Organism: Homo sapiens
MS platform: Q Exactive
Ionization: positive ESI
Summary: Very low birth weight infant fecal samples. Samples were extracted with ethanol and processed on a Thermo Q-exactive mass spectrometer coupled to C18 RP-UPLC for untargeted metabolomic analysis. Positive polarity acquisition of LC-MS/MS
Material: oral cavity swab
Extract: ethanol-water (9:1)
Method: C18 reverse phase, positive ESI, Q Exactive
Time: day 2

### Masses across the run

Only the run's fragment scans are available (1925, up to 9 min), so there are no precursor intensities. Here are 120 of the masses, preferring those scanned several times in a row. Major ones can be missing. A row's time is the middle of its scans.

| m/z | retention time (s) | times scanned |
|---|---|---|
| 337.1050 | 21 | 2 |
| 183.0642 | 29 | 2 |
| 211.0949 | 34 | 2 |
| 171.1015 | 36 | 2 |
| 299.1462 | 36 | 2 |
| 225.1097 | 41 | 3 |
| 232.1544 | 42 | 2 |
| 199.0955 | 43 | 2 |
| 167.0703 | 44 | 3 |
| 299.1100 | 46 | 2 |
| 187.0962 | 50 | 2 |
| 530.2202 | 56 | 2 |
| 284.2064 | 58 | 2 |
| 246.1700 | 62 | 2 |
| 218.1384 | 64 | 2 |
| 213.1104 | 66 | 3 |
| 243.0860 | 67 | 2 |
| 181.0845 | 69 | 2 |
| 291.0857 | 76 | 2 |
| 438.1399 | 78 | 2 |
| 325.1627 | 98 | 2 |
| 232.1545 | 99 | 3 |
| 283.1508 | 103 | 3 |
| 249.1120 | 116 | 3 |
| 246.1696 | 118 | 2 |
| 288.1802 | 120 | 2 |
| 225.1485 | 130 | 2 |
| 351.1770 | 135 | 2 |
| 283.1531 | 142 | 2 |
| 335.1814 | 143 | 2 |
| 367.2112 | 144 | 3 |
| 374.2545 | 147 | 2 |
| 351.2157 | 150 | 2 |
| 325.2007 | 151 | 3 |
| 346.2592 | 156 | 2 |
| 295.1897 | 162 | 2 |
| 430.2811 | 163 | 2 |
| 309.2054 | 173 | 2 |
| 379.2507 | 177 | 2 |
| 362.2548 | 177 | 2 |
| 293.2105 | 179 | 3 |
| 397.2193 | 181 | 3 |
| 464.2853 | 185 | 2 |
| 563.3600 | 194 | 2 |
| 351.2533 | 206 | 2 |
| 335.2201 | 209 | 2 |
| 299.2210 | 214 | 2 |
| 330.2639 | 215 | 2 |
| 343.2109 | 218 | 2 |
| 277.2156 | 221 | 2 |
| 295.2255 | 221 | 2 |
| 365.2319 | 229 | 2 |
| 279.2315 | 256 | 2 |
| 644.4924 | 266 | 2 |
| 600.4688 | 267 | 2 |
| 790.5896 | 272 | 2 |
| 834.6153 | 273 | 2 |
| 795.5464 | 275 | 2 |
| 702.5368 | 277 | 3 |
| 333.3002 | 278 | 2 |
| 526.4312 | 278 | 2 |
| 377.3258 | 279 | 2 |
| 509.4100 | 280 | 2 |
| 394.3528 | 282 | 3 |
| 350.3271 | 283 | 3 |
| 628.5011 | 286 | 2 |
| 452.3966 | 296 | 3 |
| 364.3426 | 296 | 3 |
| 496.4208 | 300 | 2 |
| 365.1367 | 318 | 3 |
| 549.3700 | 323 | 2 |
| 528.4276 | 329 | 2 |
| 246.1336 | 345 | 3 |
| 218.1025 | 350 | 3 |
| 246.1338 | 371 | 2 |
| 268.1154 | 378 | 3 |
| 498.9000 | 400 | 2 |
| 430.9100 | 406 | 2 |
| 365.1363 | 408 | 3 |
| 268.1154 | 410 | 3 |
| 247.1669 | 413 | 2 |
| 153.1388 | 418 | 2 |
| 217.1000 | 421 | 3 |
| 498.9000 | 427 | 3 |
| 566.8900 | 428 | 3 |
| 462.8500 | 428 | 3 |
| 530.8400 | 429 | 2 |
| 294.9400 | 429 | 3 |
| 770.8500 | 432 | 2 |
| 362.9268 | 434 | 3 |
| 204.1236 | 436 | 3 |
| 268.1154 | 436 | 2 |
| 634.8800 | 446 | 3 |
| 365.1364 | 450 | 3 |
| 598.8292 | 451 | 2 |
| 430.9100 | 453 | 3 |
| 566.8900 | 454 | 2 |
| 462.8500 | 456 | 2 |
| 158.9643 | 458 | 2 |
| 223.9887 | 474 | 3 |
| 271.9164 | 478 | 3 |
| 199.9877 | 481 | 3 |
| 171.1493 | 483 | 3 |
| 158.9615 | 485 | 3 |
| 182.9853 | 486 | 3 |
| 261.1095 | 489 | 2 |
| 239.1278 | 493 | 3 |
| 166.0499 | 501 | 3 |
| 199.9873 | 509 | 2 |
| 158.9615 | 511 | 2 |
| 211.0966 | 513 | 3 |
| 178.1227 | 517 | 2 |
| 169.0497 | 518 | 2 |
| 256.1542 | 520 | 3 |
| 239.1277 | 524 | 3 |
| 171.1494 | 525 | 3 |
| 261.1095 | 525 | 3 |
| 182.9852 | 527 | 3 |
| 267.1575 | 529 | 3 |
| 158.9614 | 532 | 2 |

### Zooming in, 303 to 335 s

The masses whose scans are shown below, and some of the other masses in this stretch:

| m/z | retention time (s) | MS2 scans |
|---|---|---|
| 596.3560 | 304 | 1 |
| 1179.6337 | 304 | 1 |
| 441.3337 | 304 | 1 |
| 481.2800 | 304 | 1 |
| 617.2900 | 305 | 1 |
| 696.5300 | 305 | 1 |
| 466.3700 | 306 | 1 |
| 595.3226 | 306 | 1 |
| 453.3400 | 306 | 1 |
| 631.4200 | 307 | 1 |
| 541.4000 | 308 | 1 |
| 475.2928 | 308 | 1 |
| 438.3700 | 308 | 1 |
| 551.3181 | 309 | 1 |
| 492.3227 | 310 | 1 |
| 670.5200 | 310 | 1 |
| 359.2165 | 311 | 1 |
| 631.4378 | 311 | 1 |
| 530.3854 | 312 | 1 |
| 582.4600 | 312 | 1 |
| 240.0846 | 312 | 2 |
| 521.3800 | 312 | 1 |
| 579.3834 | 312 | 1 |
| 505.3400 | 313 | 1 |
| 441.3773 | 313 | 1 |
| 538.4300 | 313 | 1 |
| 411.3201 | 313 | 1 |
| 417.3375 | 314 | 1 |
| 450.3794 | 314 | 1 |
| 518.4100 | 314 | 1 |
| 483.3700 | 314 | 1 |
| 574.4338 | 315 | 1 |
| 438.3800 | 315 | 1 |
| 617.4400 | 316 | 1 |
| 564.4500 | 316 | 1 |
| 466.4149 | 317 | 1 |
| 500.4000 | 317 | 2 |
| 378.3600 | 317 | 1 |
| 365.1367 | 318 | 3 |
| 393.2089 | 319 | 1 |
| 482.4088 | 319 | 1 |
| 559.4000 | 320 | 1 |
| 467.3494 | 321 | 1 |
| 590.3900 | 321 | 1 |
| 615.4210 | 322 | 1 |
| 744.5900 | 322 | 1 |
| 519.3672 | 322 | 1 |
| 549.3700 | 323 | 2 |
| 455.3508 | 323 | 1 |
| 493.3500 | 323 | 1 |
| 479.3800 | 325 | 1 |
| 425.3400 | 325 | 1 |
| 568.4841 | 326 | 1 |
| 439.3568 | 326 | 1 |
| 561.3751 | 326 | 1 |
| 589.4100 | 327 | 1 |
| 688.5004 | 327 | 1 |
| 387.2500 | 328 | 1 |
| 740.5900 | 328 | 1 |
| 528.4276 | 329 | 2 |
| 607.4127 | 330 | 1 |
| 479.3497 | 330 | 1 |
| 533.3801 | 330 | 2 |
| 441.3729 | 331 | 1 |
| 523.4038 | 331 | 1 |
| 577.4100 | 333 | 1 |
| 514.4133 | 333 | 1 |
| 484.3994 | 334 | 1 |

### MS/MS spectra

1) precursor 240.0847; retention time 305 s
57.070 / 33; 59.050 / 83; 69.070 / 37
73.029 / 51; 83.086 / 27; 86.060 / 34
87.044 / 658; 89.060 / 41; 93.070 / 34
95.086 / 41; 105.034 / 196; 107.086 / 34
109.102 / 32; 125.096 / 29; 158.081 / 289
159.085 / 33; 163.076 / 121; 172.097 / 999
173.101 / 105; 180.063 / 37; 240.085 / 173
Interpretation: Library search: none. Formula: undetermined. Low-mass fragments fit 172.097 C8H14NO3+, 158.081 C7H12NO3+, 87.044 C4H7O2+, 73.029 C3H5O2+, 59.050 C3H7O+.

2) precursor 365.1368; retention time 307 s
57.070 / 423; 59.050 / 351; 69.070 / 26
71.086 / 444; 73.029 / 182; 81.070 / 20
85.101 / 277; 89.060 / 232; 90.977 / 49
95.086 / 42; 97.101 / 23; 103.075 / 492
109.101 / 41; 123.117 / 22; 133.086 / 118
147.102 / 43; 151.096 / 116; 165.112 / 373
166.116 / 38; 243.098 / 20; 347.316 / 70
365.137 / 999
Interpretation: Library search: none. Candidate ion formulas, none certain: C22H21O5+ 0.29. Low-mass fragments fit 133.086 C6H13O3+, 109.101 C8H13+, 95.086 C7H11+, 89.060 C4H9O2+, 85.101 C6H13+, 73.029 C3H5O2+, 71.086 C5H11+, 69.070 C5H9+, 59.050 C3H7O+, 57.070 C4H9+. Often a marker: 133.086 (polyethylene glycol unit), 89.060 (polyethylene glycol unit); isomers are possible.

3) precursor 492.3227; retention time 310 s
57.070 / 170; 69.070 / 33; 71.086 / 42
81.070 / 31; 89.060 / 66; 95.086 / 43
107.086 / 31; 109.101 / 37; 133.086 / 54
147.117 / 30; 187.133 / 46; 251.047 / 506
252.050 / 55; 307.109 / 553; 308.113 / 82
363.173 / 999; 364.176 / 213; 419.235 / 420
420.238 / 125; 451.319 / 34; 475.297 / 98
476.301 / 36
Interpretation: Tentatively bis(2,4-ditert-butylphenyl) hydrogen phosphate, CC(C)(C)c1ccc(OP(=O)(O)Oc2ccc(C(C)(C)C)cc2C(C)(C)C)c(C(C)(C)C)c1 (C28H43O4P, [M+NH4]+). (p = 0.62). Class: Organic phosphoric acids and derivatives.
Peak assignments:
  57.070: C4H9+
  71.086: C5H11+
  95.086: C7H11+
  251.047: C12H12O4P+
  307.109: C16H20O4P+
  363.173: C20H28O4P+
  419.235: C24H36O4P+ (loss of C4H11N)
  475.297: C28H44O4P+ (loss of NH3)
Candidates for C28H43O4P [M+NH4]+, with the chance of each:
  62% bis(2,4-ditert-butylphenyl) hydrogen phosphate, CC(C)(C)c1ccc(OP(=O)(O)Oc2ccc(C(C)(C)C)cc2C(C)(C)C)c(C(C)(C)C)c1
  4% bis(2,6-ditert-butylphenyl) hydrogen phosphate, CC(C)(C)c1cccc(C(C)(C)C)c1OP(=O)(O)Oc1c(C(C)(C)C)cccc1C(C)(C)C
  3% bis(3,5-ditert-butylphenyl) hydrogen phosphate, CC(C)(C)c1cc(OP(=O)(O)Oc2cc(C(C)(C)C)cc(C(C)(C)C)c2)cc(C(C)(C)C)c1
  31% other

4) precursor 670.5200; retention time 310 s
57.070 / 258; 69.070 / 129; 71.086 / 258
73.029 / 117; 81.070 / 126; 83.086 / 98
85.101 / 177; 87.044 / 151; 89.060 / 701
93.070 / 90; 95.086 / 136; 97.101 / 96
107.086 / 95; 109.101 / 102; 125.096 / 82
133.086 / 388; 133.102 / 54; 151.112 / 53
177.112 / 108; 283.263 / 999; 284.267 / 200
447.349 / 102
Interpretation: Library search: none. Formula: undetermined. Low-mass fragments fit 151.112 C10H15O+, 133.102 C10H13+, 133.086 C6H13O3+, 109.101 C8H13+, 107.086 C8H11+, 97.101 C7H13+, 95.086 C7H11+, 93.070 C7H9+, 89.060 C4H9O2+, 87.044 C4H7O2+, 85.101 C6H13+, 83.086 C6H11+, 81.070 C6H9+, 73.029 C3H5O2+, 71.086 C5H11+, 69.070 C5H9+, 57.070 C4H9+. Often a marker: 133.086 (polyethylene glycol unit), 89.060 (polyethylene glycol unit); isomers are possible.

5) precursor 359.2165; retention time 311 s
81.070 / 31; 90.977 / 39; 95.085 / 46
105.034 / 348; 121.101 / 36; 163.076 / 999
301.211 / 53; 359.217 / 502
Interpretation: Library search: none. Candidate ion formulas, none certain: C17H31N2O6+ 0.30.

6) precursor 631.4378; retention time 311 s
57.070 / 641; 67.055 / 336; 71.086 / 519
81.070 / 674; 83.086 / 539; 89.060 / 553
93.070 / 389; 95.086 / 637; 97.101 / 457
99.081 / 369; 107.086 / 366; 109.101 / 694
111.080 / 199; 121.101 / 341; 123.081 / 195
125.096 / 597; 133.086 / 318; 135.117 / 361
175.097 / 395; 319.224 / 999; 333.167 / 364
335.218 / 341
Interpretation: Tentative composition C32H64NaO10+. This ion alone may not settle the call. (p = 0.72).
Peak assignments:
  57.070: C4H9+
  67.055: C5H7+
  71.086: C5H11+
  81.070: C6H9+
  83.086: C6H11+
  89.060: C4H9O2+
  93.070: C7H9+
  95.086: C7H11+
  97.101: C7H13+
  99.081: C6H11O+
  107.086: C8H11+
  109.101: C8H13+
  111.080: C7H11O+
  133.086: C6H13O3+
  135.117: C10H15+
  175.097: C8H15O4+

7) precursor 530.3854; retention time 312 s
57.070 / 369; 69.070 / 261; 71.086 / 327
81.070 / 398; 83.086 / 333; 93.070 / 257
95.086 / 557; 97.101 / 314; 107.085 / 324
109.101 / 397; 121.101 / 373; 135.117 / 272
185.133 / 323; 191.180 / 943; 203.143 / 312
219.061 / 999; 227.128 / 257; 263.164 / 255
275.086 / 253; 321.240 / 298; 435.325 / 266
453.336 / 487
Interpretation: C32H52NO5+; most likely C32H48O5 as [M+NH4]+. No structure assigned. (p = 0.92). Class: Prenol lipids.
Peak assignments:
  57.070: C4H9+
  69.070: C5H9+
  71.086: C5H11+
  81.070: C6H9+
  83.086: C6H11+
  93.070: C7H9+
  95.086: C7H11+
  97.101: C7H13+
  107.085: C8H11+
  109.101: C8H13+
  135.117: C10H15+
  185.133: C14H17+
  191.180: C14H23+
  203.143: C14H19O+
  227.128: C12H19O4+
  263.164: C16H23O3+
  435.325: C30H43O2+
  453.336: C30H45O3+ (loss of C2H7NO2)

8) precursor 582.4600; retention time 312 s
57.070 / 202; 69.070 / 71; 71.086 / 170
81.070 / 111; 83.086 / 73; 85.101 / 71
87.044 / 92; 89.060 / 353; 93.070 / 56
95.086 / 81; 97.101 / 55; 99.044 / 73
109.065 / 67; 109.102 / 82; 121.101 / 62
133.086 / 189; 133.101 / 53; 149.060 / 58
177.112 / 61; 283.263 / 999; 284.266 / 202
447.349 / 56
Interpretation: [M+NH4]+ of C30H60O9; a weak lead is CCCCCCCCCCCCCCCC(=O)OCCOCCOCCOCCOCCOCCOCCO or something close to it. (p = 0.69).
Peak assignments:
  57.070: C4H9+
  69.070: C5H9+
  71.086: C5H11+
  81.070: C6H9+
  83.086: C6H11+
  85.101: C6H13+
  87.044: C4H7O2+
  89.060: C4H9O2+
  93.070: C7H9+
  95.086: C7H11+
  97.101: C7H13+
  99.044: C5H7O2+
  109.065: C7H9O+
  109.102: C8H13+
  133.086: C6H13O3+
  133.101: C10H13+
  149.060: C9H9O2+
  177.112: C8H17O4+
  283.263: C18H35O2+

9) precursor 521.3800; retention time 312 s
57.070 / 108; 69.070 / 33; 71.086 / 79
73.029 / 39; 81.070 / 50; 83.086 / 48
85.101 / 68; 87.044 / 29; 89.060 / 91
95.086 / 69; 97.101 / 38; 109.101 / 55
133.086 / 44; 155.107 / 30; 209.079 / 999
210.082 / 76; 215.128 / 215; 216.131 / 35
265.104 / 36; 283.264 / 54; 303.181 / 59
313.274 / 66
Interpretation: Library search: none. Formula: undetermined. Low-mass fragments fit 109.101 C8H13+, 95.086 C7H11+, 89.060 C4H9O2+, 85.101 C6H13+, 81.070 C6H9+, 71.086 C5H11+, 57.070 C4H9+.

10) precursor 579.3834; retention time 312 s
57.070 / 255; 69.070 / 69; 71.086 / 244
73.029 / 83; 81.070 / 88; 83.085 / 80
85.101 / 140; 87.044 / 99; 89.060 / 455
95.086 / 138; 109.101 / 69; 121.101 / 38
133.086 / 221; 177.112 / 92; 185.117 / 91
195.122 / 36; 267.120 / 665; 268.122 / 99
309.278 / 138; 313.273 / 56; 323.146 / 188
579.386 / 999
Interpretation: C31H56NaO8+; most likely C31H56O8 as [M+Na]+. No structure assigned. (p = 0.80).
Peak assignments:
  57.070: C4H9+
  69.070: C5H9+
  71.086: C5H11+
  73.029: C3H5O2+
  81.070: C6H9+
  83.085: C6H11+
  85.101: C6H13+
  87.044: C4H7O2+
  95.086: C7H11+
  109.101: C8H13+
  185.117: C10H17O3+
  195.122: C8H19O5+
  267.120: C12H20NaO5+
  313.273: C19H37O3+
  323.146: C15H24NaO6+
  579.386: C31H56NaO8+ (precursor)

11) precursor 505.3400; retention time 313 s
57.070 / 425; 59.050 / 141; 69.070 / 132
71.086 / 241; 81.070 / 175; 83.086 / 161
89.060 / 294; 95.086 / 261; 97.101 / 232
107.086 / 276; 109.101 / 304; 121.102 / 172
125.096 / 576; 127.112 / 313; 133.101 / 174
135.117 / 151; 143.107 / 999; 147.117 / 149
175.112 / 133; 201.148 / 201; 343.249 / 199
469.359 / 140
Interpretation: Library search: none. Formula: undetermined. Low-mass fragments fit 147.117 C11H15+, 143.107 C8H15O2+, 135.117 C10H15+, 133.101 C10H13+, 127.112 C8H15O+, 109.101 C8H13+, 107.086 C8H11+, 97.101 C7H13+, 95.086 C7H11+, 89.060 C4H9O2+, 83.086 C6H11+, 81.070 C6H9+, 71.086 C5H11+, 69.070 C5H9+, 59.050 C3H7O+, 57.070 C4H9+. Often a marker: 89.060 (polyethylene glycol unit); isomers are possible.

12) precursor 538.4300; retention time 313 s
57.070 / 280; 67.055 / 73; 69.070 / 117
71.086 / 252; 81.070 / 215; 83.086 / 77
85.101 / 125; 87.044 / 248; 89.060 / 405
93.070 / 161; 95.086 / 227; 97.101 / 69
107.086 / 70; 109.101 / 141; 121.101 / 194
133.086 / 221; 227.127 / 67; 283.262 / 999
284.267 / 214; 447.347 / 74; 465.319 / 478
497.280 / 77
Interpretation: [M+NH4]+ of C28H56O8; a weak lead is CCCCCCCCCCCCCCCC(=O)OCCOCCOCCOCCOCCOCCO or something close to it. This scan alone may not settle the call. (p = 0.53).
Peak assignments:
  57.070: C4H9+
  67.055: C5H7+
  69.070: C5H9+
  71.086: C5H11+
  81.070: C6H9+
  83.086: C6H11+
  85.101: C6H13+
  87.044: C4H7O2+
  93.070: C7H9+
  95.086: C7H11+
  97.101: C7H13+
  107.086: C8H11+
  109.101: C8H13+
  227.127: C12H19O4+
  283.262: C18H35O2+

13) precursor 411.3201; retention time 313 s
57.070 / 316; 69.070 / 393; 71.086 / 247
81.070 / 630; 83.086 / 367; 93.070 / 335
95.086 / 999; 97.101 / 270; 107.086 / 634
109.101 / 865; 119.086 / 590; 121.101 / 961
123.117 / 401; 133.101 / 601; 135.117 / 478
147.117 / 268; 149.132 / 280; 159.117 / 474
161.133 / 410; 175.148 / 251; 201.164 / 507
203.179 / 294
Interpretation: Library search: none. Candidate ion formulas, none certain: C23H43N2O4+ 0.34. Low-mass fragments fit 161.133 C12H17+, 159.117 C12H15+, 149.132 C11H17+, 147.117 C11H15+, 135.117 C10H15+, 133.101 C10H13+, 123.117 C9H15+, 119.086 C9H11+, 109.101 C8H13+, 107.086 C8H11+, 97.101 C7H13+, 95.086 C7H11+, 93.070 C7H9+, 83.086 C6H11+, 81.070 C6H9+, 71.086 C5H11+, 69.070 C5H9+, 57.070 C4H9+.

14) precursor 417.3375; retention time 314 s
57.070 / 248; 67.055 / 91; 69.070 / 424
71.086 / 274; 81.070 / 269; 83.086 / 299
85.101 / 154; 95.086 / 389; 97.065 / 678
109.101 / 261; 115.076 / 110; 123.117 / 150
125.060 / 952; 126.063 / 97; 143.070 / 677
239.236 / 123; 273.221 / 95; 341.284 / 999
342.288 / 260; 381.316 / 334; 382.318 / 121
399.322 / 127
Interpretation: C27H45O3+; most likely C27H44O3 as [M+H]+. No structure assigned. (p = 0.74).
Peak assignments:
  57.070: C4H9+
  67.055: C5H7+
  69.070: C5H9+
  71.086: C5H11+
  81.070: C6H9+
  83.086: C6H11+
  85.101: C6H13+
  95.086: C7H11+
  97.065: C6H9O+
  109.101: C8H13+
  115.076: C6H11O2+
  123.117: C9H15+
  125.060: C7H9O2+
  143.070: C7H11O3+
  239.236: C16H31O+
  273.221: C19H29O+
  341.284: C24H37O+ (loss of C3H8O2)
  381.316: C27H41O+ (loss of 2 H2O)
Candidates for C27H44O3 [M+H]+, with the chance of each:
  11% Calcitriol, C=C1C(=CC=C2CCCC3(C)C2CCC3C(C)CCCC(C)(C)O)CC(O)CC1O
  5% Paricalcitol, CC(C=CC(C)C(C)(C)O)C1CCC2C(=CC=C3CC(O)CC(O)C3)CCCC21C
  4% C=C1CCC(O)C(O)C1=CC=C1CCCC2(C)C1CCC2C(C)CCCC(C)(C)O
  3% Secalciferol, C=C1CCC(O)CC1=CC=C1CCCC2(C)C1CCC2C(C)CCC(O)C(C)(C)O
  77% other

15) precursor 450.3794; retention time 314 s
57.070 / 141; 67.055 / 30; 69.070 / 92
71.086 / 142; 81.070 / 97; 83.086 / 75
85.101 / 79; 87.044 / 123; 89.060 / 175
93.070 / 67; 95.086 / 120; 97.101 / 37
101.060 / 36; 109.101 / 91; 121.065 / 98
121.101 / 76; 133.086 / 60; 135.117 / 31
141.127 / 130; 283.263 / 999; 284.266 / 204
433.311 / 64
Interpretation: Composition C24H52NO6+; not identified further.

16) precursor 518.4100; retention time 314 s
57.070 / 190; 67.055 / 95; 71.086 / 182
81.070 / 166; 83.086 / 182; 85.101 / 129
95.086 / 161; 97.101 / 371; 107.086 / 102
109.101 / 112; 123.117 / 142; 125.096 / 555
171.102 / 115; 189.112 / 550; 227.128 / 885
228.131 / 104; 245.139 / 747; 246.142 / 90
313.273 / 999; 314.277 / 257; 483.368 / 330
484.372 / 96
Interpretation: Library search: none. Formula: undetermined. Low-mass fragments fit 171.102 C9H15O3+, 123.117 C9H15+, 109.101 C8H13+, 107.086 C8H11+, 97.101 C7H13+, 95.086 C7H11+, 85.101 C6H13+, 83.086 C6H11+, 81.070 C6H9+, 71.086 C5H11+, 67.055 C5H7+, 57.070 C4H9+.

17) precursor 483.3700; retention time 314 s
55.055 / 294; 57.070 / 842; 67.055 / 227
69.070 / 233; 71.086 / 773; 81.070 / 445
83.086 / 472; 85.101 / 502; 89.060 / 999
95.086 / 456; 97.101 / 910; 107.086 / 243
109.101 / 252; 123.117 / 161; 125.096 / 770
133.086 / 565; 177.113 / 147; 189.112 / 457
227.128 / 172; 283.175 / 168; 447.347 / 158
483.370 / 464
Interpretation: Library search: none. Candidate ion formulas, none certain: C28H51O6+ 0.40. Low-mass fragments fit 133.086 C6H13O3+, 123.117 C9H15+, 109.101 C8H13+, 107.086 C8H11+, 97.101 C7H13+, 95.086 C7H11+, 89.060 C4H9O2+, 85.101 C6H13+, 83.086 C6H11+, 81.070 C6H9+, 71.086 C5H11+, 69.070 C5H9+, 67.055 C5H7+, 57.070 C4H9+, 55.055 C4H7+. Often a marker: 133.086 (polyethylene glycol unit), 89.060 (polyethylene glycol unit); isomers are possible.

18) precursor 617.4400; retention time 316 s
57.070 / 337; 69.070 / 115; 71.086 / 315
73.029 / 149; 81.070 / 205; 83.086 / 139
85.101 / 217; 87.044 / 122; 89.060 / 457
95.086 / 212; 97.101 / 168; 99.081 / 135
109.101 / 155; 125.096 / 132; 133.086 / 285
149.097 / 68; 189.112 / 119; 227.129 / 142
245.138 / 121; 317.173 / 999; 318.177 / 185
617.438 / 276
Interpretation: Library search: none. Formula: undetermined. Low-mass fragments fit 109.101 C8H13+, 99.081 C6H11O+, 97.101 C7H13+, 95.086 C7H11+, 89.060 C4H9O2+, 87.044 C4H7O2+, 85.101 C6H13+, 83.086 C6H11+, 81.070 C6H9+, 73.029 C3H5O2+, 71.086 C5H11+, 69.070 C5H9+, 57.070 C4H9+. Often a marker: 89.060 (polyethylene glycol unit); isomers are possible.

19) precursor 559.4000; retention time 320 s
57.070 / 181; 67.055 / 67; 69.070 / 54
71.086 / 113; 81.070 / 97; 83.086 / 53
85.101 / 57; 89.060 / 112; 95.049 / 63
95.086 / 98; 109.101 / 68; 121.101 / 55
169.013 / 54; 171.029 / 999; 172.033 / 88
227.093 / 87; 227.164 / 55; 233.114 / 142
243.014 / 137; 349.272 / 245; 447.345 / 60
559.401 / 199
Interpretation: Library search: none. Formula: undetermined. Low-mass fragments fit 109.101 C8H13+, 95.086 C7H11+, 89.060 C4H9O2+, 85.101 C6H13+, 83.086 C6H11+, 81.070 C6H9+, 71.086 C5H11+, 69.070 C5H9+, 67.055 C5H7+, 57.070 C4H9+.

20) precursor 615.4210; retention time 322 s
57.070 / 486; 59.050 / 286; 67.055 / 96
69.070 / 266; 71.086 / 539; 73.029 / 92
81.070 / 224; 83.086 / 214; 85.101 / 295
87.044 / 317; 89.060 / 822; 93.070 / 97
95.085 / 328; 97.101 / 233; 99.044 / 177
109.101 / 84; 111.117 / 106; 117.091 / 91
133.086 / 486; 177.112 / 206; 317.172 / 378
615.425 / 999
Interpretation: C35H60NaO7+; most likely C35H60O7 as [M+Na]+. No structure assigned. This scan alone may not settle the call. (p = 0.70).
Peak assignments:
  57.070: C4H9+
  59.050: C3H7O+
  67.055: C5H7+
  69.070: C5H9+
  71.086: C5H11+
  73.029: C3H5O2+
  81.070: C6H9+
  83.086: C6H11+
  85.101: C6H13+
  87.044: C4H7O2+
  93.070: C7H9+
  95.085: C7H11+
  97.101: C7H13+
  99.044: C5H7O2+
  109.101: C8H13+
  111.117: C8H15+
  117.091: C6H13O2+
  317.172: C17H26NaO4+
  615.425: C35H60NaO7+ (precursor)

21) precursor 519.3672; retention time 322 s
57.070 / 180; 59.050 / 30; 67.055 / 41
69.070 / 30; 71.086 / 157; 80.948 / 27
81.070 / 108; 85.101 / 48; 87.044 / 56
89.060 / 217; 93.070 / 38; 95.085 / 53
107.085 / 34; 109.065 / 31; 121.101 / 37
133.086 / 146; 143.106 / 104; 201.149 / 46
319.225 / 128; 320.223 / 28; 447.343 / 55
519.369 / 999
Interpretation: Tentative composition C29H52NaO6+. This ion alone may not settle the call. (p = 0.58).
Peak assignments:
  57.070: C4H9+
  59.050: C3H7O+
  67.055: C5H7+
  69.070: C5H9+
  71.086: C5H11+
  81.070: C6H9+
  85.101: C6H13+
  87.044: C4H7O2+
  93.070: C7H9+
  95.085: C7H11+
  107.085: C8H11+
  109.065: C7H9O+
  143.106: C8H15O2+
  201.149: C11H21O3+
  319.225: C18H32NaO3+
  447.343: C26H48NaO4+ (loss of C3H4O2)
  519.369: C29H52NaO6+ (precursor)

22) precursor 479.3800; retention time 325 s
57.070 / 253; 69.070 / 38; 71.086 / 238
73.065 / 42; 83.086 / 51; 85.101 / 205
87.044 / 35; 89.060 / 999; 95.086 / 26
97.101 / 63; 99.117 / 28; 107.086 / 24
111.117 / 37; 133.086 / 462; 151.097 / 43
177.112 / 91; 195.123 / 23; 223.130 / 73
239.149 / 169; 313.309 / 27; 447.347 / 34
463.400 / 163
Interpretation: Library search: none. Formula: undetermined. Low-mass fragments fit 97.101 C7H13+, 89.060 C4H9O2+, 85.101 C6H13+, 83.086 C6H11+, 71.086 C5H11+, 57.070 C4H9+. Often a marker: 89.060 (polyethylene glycol unit); isomers are possible.

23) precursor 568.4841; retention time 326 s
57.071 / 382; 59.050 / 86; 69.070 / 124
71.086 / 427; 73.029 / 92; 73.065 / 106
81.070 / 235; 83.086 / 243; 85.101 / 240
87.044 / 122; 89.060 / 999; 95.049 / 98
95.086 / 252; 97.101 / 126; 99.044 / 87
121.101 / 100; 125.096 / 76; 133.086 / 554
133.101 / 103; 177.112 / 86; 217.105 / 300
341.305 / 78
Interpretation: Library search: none. Formula: undetermined. Low-mass fragments fit 133.101 C10H13+, 99.044 C5H7O2+, 97.101 C7H13+, 95.086 C7H11+, 89.060 C4H9O2+, 87.044 C4H7O2+, 85.101 C6H13+, 83.086 C6H11+, 81.070 C6H9+, 73.065 C4H9O+, 73.029 C3H5O2+, 71.086 C5H11+, 69.070 C5H9+, 59.050 C3H7O+, 57.071 C4H9+. Often a marker: 89.060 (polyethylene glycol unit); isomers are possible.

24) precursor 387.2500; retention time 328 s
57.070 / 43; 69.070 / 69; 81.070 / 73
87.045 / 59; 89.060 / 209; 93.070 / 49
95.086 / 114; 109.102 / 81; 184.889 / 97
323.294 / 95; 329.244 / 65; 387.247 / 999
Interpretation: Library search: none. Formula: undetermined. Low-mass fragments fit 109.102 C8H13+, 95.086 C7H11+, 93.070 C7H9+, 89.060 C4H9O2+, 87.045 C4H7O2+, 81.070 C6H9+, 69.070 C5H9+, 57.070 C4H9+. Often a marker: 89.060 (polyethylene glycol unit); isomers are possible.

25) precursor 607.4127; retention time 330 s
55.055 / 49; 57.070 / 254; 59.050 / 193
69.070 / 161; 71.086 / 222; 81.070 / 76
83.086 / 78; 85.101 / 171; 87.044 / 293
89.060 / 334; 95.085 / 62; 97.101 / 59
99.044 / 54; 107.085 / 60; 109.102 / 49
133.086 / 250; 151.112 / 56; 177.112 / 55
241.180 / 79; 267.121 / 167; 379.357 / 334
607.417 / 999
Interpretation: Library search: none. Formula: undetermined. Low-mass fragments fit 151.112 C10H15O+, 133.086 C6H13O3+, 109.102 C8H13+, 107.085 C8H11+, 99.044 C5H7O2+, 97.101 C7H13+, 95.085 C7H11+, 89.060 C4H9O2+, 87.044 C4H7O2+, 85.101 C6H13+, 83.086 C6H11+, 81.070 C6H9+, 71.086 C5H11+, 69.070 C5H9+, 59.050 C3H7O+, 57.070 C4H9+, 55.055 C4H7+. Often a marker: 133.086 (polyethylene glycol unit), 89.060 (polyethylene glycol unit); isomers are possible.

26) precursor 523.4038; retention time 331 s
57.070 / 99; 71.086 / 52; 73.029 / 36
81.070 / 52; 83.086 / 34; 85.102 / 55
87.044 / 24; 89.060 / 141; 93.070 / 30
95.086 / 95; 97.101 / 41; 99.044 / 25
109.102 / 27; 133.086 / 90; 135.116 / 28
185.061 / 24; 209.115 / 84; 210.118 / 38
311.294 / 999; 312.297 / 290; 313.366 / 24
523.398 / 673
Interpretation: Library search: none. Formula: undetermined. Low-mass fragments fit 95.086 C7H11+, 89.060 C4H9O2+, 85.102 C6H13+, 81.070 C6H9+, 71.086 C5H11+, 57.070 C4H9+.

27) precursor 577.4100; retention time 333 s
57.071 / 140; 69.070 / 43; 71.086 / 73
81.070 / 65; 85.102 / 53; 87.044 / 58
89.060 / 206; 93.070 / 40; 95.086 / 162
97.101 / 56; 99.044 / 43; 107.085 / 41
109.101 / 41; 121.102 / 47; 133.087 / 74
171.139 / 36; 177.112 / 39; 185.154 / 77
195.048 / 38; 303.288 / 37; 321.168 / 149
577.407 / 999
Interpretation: Tentative composition C32H58NaO7+. (p = 0.64).
Peak assignments:
  57.071: C4H9+
  69.070: C5H9+
  71.086: C5H11+
  81.070: C6H9+
  85.102: C6H13+
  87.044: C4H7O2+
  93.070: C7H9+
  95.086: C7H11+
  97.101: C7H13+
  99.044: C5H7O2+
  107.085: C8H11+
  109.101: C8H13+
  171.139: C10H19O2+
  185.154: C11H21O2+
  321.168: C16H26NaO5+
  577.407: C32H58NaO7+ (precursor)

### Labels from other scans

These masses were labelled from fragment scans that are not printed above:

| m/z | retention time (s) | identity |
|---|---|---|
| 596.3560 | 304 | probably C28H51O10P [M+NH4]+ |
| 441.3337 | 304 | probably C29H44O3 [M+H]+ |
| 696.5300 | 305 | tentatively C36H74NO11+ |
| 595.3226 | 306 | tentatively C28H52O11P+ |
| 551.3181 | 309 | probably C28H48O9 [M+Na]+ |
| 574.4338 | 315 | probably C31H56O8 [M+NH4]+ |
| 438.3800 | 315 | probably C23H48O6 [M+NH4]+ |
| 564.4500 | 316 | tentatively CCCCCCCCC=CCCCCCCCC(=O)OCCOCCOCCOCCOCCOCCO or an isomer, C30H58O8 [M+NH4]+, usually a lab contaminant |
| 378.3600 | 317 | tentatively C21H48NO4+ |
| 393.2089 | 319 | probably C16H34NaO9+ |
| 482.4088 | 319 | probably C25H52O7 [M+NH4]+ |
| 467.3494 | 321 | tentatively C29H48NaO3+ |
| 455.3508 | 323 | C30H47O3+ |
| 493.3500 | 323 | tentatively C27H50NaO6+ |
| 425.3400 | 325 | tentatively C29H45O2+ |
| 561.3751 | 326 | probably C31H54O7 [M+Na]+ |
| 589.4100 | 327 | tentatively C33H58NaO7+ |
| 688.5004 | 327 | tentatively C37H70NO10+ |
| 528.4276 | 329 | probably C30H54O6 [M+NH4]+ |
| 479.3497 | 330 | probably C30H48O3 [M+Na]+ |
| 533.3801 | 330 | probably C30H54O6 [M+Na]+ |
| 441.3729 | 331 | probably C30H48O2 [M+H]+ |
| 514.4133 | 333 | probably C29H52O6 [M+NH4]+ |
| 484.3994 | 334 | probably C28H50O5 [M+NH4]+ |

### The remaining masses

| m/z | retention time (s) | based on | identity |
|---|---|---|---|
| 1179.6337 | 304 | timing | probably [2M+Na]+ of the molecule that gives 596.3560 (C28H51O10P) |
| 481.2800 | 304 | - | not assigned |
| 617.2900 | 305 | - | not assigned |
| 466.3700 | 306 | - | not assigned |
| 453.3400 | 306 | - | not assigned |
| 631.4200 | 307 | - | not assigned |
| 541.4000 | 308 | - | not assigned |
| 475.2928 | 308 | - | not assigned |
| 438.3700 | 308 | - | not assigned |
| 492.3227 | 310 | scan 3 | tentatively bis(2,4-ditert-butylphenyl) hydrogen phosphate, C28H43O4P [M+NH4]+, usually a lab contaminant |
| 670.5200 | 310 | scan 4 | not assigned |
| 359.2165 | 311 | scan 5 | not assigned |
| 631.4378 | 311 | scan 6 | tentatively C32H64NaO10+ |
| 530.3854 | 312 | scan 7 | probably C32H48O5 [M+NH4]+ |
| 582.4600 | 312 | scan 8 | tentatively CCCCCCCCCCCCCCCC(=O)OCCOCCOCCOCCOCCOCCOCCO or an isomer, C30H60O9 [M+NH4]+, usually a lab contaminant |
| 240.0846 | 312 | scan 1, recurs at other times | not assigned (perhaps background, or a peak's tail) |
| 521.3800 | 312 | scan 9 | not assigned |
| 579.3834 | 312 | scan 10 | probably C31H56O8 [M+Na]+ |
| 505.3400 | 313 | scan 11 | not assigned |
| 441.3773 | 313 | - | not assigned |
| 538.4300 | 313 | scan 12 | tentatively CCCCCCCCCCCCCCCC(=O)OCCOCCOCCOCCOCCOCCO or an isomer, C28H56O8 [M+NH4]+, usually a lab contaminant |
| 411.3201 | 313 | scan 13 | not assigned |
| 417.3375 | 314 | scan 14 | probably C27H44O3 [M+H]+ |
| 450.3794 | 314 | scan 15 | probably C24H52NO6+ |
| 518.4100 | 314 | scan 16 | not assigned |
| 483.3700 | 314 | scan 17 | not assigned |
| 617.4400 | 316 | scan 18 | not assigned |
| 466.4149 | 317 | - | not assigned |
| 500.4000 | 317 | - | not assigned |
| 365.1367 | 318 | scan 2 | not assigned |
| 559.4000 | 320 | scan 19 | not assigned |
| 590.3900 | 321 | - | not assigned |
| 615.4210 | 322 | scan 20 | probably C35H60O7 [M+Na]+ |
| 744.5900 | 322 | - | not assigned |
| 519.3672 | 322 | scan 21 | tentatively C29H52NaO6+ |
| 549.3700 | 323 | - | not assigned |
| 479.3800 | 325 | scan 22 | not assigned |
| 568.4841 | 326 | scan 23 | not assigned |
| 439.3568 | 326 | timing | probably [M+H-H2O]+ of the molecule that gives 479.3497 (C30H48O3) |
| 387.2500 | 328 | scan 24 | not assigned |
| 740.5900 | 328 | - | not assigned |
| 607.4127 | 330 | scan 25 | not assigned |
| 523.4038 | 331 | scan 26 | not assigned |
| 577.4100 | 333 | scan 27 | tentatively C32H58NaO7+ |

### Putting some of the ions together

- At 304 s, 2 masses probably come from one molecule, C28H51O10P: 596.3560 [M+NH4]+ and 1179.6337 [2M+Na]+.
- At 330 s, 2 masses probably come from one molecule, C30H48O3: 479.3497 [M+Na]+ and 439.3568 [M+H-H2O]+.